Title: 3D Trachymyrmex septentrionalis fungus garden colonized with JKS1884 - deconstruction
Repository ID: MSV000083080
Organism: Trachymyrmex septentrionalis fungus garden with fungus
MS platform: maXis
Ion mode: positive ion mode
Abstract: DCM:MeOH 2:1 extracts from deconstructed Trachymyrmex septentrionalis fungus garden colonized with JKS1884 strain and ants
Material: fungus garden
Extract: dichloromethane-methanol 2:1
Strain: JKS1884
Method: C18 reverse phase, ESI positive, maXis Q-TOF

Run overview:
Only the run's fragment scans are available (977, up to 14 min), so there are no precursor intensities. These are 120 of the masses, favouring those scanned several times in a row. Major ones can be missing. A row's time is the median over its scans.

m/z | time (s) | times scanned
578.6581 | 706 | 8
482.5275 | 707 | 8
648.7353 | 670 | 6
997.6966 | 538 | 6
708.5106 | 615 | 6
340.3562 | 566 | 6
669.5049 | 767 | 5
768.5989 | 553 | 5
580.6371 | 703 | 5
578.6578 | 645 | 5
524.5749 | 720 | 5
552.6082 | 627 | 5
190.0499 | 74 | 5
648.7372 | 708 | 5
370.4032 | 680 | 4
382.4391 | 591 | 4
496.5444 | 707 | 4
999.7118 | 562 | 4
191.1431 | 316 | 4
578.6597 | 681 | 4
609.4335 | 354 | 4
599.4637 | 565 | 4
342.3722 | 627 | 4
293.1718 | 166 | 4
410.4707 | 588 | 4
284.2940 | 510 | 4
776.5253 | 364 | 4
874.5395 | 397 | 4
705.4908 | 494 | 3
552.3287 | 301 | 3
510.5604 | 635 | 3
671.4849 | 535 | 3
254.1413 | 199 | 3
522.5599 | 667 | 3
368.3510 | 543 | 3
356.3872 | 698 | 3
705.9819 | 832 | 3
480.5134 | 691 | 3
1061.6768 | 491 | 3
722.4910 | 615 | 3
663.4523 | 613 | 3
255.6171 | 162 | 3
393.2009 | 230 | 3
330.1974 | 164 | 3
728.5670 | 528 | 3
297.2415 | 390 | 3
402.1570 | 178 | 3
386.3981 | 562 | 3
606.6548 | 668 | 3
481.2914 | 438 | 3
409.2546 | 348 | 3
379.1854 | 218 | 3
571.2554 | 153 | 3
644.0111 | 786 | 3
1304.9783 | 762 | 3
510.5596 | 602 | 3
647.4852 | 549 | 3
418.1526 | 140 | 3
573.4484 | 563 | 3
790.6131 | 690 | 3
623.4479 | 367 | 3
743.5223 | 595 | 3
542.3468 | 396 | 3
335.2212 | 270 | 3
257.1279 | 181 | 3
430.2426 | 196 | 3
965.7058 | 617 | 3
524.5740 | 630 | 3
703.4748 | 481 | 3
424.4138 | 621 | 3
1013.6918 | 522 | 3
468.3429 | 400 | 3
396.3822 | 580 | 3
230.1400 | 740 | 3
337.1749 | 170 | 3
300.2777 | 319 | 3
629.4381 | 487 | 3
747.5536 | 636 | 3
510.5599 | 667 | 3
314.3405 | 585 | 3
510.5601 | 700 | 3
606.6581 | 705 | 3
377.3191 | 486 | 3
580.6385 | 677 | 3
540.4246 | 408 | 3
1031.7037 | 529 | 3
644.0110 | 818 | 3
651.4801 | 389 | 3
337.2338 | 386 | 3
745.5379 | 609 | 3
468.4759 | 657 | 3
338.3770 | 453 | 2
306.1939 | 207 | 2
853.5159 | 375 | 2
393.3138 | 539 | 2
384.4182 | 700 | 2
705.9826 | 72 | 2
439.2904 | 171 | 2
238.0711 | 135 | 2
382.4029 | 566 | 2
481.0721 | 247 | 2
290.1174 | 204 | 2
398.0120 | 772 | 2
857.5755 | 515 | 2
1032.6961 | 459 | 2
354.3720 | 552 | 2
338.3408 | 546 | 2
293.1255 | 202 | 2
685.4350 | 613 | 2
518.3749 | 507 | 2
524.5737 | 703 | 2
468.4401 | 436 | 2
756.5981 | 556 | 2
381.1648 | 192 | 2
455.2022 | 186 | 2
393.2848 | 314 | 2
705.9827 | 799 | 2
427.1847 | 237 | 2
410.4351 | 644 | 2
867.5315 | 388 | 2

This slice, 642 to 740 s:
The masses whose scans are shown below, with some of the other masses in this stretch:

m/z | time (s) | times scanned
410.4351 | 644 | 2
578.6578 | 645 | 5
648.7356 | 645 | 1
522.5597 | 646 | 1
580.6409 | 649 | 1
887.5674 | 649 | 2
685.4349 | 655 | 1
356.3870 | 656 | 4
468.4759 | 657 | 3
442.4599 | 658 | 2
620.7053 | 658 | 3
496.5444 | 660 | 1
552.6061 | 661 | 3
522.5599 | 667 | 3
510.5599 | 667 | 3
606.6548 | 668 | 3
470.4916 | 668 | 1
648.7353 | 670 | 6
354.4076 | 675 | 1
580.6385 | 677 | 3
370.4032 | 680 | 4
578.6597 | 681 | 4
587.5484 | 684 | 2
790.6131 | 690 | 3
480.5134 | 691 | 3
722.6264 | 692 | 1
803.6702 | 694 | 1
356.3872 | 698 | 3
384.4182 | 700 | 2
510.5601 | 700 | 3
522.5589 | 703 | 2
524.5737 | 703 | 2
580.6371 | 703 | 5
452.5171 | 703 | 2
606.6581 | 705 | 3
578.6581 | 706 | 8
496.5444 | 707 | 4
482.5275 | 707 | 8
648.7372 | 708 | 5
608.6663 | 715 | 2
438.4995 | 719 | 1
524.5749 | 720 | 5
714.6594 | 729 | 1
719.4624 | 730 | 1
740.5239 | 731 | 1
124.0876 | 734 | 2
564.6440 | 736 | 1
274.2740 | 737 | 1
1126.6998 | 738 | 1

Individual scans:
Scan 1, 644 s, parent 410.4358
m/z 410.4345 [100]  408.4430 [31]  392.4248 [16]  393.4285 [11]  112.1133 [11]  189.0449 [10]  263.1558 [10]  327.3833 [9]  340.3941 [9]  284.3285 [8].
The ion is C27H56NO+. A better scan would help confirm this.

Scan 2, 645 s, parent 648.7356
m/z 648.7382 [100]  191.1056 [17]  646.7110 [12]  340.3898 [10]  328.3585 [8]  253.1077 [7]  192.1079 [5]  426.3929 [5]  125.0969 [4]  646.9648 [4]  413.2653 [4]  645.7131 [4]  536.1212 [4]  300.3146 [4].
Ion formula probably C45H94N+. A better scan would help confirm this.

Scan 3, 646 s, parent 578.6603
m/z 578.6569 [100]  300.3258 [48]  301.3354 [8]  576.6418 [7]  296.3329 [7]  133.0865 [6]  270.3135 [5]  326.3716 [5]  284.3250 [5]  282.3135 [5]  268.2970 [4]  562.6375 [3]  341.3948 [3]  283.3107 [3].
Ion formula probably C40H84N+. A better scan would help confirm this.

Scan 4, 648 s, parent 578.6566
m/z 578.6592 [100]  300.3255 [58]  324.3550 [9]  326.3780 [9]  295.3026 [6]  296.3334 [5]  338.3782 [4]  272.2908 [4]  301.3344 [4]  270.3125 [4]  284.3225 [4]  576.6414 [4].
Ion formula probably C40H84N+.

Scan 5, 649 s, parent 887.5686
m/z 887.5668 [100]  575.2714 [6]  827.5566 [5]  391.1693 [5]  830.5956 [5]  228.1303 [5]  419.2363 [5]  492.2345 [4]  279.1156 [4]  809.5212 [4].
Ion formula probably C55H75N4O6+. A better scan would help confirm this.
Peak assignments:
  279.1156: C22H15+
  391.1693: C28H23O2+
  419.2363: C31H31O+
  809.5212: C49H69N4O6+
  827.5566: C54H73N3O4+•
  887.5668: precursor

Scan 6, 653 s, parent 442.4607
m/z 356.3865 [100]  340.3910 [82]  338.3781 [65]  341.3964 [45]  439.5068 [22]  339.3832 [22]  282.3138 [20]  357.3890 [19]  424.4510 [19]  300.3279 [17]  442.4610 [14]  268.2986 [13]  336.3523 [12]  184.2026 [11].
The ion is C28H60NO2+. A better scan would help confirm this.

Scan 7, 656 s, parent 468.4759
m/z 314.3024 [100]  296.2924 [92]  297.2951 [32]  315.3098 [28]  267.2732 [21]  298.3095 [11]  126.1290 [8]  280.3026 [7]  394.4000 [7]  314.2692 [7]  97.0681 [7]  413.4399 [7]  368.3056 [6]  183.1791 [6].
Ion formula probably C30H62NO2+. A better scan would help confirm this.

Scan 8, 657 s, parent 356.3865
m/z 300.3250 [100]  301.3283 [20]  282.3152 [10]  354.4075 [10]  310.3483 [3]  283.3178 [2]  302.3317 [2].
Ion formula probably C23H50NO+. Possibly formed in the source.
Peak assignments:
  282.3152: C19H40N+
  300.3250: C19H42NO+

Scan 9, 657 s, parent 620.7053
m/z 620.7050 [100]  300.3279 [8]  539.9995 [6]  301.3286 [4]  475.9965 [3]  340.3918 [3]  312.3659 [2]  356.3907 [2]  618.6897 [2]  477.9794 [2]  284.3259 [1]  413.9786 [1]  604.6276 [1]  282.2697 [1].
Likely inorganic or metal-containing ion. A better scan would help confirm this.

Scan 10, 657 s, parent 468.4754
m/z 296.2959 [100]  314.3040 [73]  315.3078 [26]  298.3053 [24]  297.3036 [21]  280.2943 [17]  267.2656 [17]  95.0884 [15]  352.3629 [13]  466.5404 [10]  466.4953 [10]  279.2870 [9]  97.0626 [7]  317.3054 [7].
Ion formula probably C30H62NO2+. A better scan would help confirm this.

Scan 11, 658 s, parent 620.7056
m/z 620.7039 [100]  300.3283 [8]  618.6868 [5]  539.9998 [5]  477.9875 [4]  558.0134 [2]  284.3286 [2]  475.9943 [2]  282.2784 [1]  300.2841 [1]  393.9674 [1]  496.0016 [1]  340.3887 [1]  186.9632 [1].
Likely inorganic or metal-containing ion. A better scan would help confirm this.

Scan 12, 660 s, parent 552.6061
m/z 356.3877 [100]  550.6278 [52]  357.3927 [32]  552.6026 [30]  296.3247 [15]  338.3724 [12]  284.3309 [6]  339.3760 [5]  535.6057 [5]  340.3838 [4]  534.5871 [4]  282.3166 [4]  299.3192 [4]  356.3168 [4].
Ion formula probably C37H78NO+.

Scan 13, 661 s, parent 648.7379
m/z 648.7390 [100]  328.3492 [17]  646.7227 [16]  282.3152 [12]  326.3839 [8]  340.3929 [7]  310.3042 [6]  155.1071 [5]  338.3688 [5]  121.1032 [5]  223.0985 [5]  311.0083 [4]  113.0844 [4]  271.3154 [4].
Ion formula probably C45H94N+.

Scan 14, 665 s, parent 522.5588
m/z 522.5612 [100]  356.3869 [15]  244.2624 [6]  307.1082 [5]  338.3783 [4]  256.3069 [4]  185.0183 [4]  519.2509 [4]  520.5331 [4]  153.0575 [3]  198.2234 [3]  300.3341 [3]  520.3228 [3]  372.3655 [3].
Ion formula probably C35H72NO+. A better scan would help confirm this.

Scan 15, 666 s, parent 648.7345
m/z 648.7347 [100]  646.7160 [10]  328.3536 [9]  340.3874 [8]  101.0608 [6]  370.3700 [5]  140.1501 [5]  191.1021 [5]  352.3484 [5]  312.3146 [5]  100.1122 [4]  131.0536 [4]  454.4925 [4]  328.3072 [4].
Ion formula probably C45H94N+. A better scan would help confirm this.

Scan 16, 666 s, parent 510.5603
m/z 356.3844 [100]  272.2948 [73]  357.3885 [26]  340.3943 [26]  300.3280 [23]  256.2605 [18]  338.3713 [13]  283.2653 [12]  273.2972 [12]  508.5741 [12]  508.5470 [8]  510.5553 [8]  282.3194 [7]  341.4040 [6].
The ion is C34H72NO+. A better scan would help confirm this. Some main peaks are unassigned, so the spectrum may be mixed.

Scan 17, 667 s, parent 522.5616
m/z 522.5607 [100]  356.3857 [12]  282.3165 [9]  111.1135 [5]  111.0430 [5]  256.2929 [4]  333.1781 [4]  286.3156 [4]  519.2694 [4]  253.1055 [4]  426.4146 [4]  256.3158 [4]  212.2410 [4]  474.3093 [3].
Ion formula probably C35H72NO+. A better scan would help confirm this.

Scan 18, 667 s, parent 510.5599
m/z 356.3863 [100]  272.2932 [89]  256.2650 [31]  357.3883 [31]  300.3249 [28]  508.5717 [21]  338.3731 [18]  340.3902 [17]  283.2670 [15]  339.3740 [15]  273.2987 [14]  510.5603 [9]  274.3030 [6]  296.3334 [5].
The ion is C34H72NO+.

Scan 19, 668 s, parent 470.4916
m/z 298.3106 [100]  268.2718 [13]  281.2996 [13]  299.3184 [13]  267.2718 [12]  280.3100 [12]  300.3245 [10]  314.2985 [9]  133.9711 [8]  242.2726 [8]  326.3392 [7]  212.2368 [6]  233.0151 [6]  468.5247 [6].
The ion is C30H64NO2+.
Peak assignments:
  212.2368: C14H30N+
  298.3106: C19H40NO+

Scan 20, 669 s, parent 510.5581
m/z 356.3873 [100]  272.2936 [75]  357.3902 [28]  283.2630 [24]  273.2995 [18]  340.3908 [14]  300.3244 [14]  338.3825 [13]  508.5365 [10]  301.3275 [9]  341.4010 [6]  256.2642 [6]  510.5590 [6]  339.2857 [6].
Ion formula probably C34H72NO+.
Peak assignments:
  256.2642: C16H34NO+
  272.2936: C17H38NO+
  356.3873: C23H50NO+
  510.5590: precursor

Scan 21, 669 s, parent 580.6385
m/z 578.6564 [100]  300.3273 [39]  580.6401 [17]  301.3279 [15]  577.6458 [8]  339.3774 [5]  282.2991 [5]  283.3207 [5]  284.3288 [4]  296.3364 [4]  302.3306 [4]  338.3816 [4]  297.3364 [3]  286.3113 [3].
Ion formula probably C39H82NO+. A better scan would help confirm this. Some main peaks are unassigned, so the spectrum may be mixed.

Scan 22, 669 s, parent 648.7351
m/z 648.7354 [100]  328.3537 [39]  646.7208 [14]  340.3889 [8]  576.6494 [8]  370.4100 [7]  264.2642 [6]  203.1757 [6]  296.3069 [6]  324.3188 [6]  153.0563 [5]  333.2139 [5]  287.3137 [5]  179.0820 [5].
Ion formula probably C45H94N+. A better scan would help confirm this.

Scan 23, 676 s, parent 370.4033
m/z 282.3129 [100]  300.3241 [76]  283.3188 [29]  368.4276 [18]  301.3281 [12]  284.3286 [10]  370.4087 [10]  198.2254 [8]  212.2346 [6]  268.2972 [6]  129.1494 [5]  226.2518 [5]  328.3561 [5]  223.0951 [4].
Ion formula probably C24H52NO+. A better scan would help confirm this.

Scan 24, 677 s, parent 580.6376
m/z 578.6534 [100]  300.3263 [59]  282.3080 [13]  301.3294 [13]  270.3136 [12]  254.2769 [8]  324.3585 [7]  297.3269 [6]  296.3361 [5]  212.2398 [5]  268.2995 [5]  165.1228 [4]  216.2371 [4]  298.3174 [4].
Ion formula probably C39H82NO+. A better scan would help confirm this.

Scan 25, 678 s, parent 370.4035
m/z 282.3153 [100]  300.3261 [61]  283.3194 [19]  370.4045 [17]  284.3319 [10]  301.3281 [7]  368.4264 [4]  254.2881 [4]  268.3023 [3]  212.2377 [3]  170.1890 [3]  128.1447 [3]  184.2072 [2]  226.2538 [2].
The ion is C24H52NO+.
Peak assignments:
  282.3153: C19H40N+
  284.3319: C19H42N+
  300.3261: C19H42NO+
  370.4045: precursor

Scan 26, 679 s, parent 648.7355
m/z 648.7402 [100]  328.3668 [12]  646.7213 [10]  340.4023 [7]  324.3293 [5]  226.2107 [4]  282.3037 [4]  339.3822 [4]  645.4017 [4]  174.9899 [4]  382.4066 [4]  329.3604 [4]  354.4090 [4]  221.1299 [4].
Ion formula probably C45H94N+.

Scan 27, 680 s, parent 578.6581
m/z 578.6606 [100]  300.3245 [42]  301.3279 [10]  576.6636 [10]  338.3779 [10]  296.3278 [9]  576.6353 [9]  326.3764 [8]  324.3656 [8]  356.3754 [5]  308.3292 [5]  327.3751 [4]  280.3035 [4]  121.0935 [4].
Ion formula probably C40H84N+.

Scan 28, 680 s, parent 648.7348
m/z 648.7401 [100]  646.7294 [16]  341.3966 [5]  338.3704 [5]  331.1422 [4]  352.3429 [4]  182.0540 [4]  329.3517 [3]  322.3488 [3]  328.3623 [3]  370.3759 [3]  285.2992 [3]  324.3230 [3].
Ion formula probably C45H94N+. A better scan would help confirm this.

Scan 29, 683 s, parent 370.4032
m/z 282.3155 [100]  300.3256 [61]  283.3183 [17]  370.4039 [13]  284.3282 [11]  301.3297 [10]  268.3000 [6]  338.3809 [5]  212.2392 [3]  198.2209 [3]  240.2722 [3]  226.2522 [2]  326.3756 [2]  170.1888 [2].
The ion is C24H52NO+.
Peak assignments:
  268.3000: C18H38N+
  282.3155: C19H40N+
  300.3256: C19H42NO+
  370.4039: precursor

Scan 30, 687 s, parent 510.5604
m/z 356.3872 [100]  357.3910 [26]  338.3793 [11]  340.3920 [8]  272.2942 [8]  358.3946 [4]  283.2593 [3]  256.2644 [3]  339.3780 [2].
Ion formula probably C34H72NO+.
Peak assignments:
  272.2942: C17H38NO+
  338.3793: C23H48N+
  356.3872: C23H50NO+

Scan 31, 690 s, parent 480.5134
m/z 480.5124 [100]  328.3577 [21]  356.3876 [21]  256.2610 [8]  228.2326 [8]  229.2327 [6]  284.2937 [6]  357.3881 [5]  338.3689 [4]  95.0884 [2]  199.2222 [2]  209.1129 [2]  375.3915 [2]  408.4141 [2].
Ion formula probably C32H66NO+.
Possible structures for C32H65NO [M+H]+ (probability):
  N-tetradecyloctadecanamide, CCCCCCCCCCCCCCCCCC(=O)NCCCCCCCCCCCCCC (0.14)
  N-hexadecylhexadecanamide, CCCCCCCCCCCCCCCCNC(=O)CCCCCCCCCCCCCCC (0.11)
  N-octadecyltetradecanamide, CCCCCCCCCCCCCCCCCCNC(=O)CCCCCCCCCCCCC (0.08)
  not listed (0.67)
Peak assignments:
  228.2326: C14H30NO+
  284.2937: C18H38NO+
  328.3577: C21H46NO+
  356.3876: C23H50NO+
  480.5124: precursor

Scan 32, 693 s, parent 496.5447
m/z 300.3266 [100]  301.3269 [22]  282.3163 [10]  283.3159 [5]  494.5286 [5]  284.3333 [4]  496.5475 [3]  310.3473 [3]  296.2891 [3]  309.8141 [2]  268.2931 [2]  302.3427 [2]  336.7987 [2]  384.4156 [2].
The ion is C33H70NO+.
Peak assignments:
  282.3163: C19H40N+
  300.3266: C19H42NO+
  496.5475: precursor

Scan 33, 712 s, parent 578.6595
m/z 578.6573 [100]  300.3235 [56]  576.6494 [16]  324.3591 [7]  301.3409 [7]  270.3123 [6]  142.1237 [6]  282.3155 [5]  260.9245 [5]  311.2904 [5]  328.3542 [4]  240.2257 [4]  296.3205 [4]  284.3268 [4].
Ion formula probably C40H84N+.

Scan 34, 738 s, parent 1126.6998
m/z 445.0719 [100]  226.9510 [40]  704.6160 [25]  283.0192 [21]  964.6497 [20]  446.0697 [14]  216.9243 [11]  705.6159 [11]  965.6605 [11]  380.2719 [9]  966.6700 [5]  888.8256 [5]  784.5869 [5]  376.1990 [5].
Ion formula probably C54H106NNaO19P+. A better scan would help confirm this.

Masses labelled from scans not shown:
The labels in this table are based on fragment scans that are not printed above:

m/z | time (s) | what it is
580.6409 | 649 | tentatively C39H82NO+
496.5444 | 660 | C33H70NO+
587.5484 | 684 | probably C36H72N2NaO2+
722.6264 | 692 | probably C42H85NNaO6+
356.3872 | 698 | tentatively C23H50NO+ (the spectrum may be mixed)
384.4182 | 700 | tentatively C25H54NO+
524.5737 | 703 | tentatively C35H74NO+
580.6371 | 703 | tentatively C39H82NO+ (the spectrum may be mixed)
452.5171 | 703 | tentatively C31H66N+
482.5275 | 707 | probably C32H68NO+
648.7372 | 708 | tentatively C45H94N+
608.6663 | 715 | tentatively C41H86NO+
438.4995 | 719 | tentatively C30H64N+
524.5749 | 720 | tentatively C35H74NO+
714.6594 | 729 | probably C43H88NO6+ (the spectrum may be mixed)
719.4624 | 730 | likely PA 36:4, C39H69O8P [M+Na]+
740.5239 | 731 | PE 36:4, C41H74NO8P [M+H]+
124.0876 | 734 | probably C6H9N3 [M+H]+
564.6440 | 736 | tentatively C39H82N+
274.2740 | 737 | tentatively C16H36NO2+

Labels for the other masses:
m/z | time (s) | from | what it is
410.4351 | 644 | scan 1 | probably C27H56NO+
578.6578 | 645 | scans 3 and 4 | tentatively C40H84N+
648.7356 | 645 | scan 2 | tentatively C45H94N+
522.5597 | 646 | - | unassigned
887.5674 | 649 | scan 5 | tentatively C55H75N4O6+
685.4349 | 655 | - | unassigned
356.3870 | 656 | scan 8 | tentatively C23H50NO+
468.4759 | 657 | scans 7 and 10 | tentatively C30H62NO2+
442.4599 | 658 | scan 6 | probably C28H60NO2+
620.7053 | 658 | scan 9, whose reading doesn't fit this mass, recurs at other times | unassigned (perhaps background, or a peak's tail)
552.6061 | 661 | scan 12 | tentatively C37H78NO+
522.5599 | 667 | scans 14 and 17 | tentatively C35H72NO+
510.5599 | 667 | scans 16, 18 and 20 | probably C34H72NO+ (the spectrum may be mixed)
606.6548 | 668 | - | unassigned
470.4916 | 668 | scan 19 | C30H64NO2+
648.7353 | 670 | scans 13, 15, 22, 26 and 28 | tentatively C45H94N+
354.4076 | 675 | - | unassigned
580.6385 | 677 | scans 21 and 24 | tentatively C39H82NO+ (the spectrum may be mixed)
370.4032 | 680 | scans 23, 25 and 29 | tentatively C24H52NO+
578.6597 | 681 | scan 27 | tentatively C40H84N+
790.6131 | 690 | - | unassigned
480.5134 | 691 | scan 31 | tentatively C32H66NO+
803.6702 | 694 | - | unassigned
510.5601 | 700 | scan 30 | tentatively C34H72NO+
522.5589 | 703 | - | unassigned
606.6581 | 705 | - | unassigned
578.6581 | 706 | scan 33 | tentatively C40H84N+
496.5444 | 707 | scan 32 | C33H70NO+
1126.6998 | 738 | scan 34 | tentatively C54H106NNaO19P+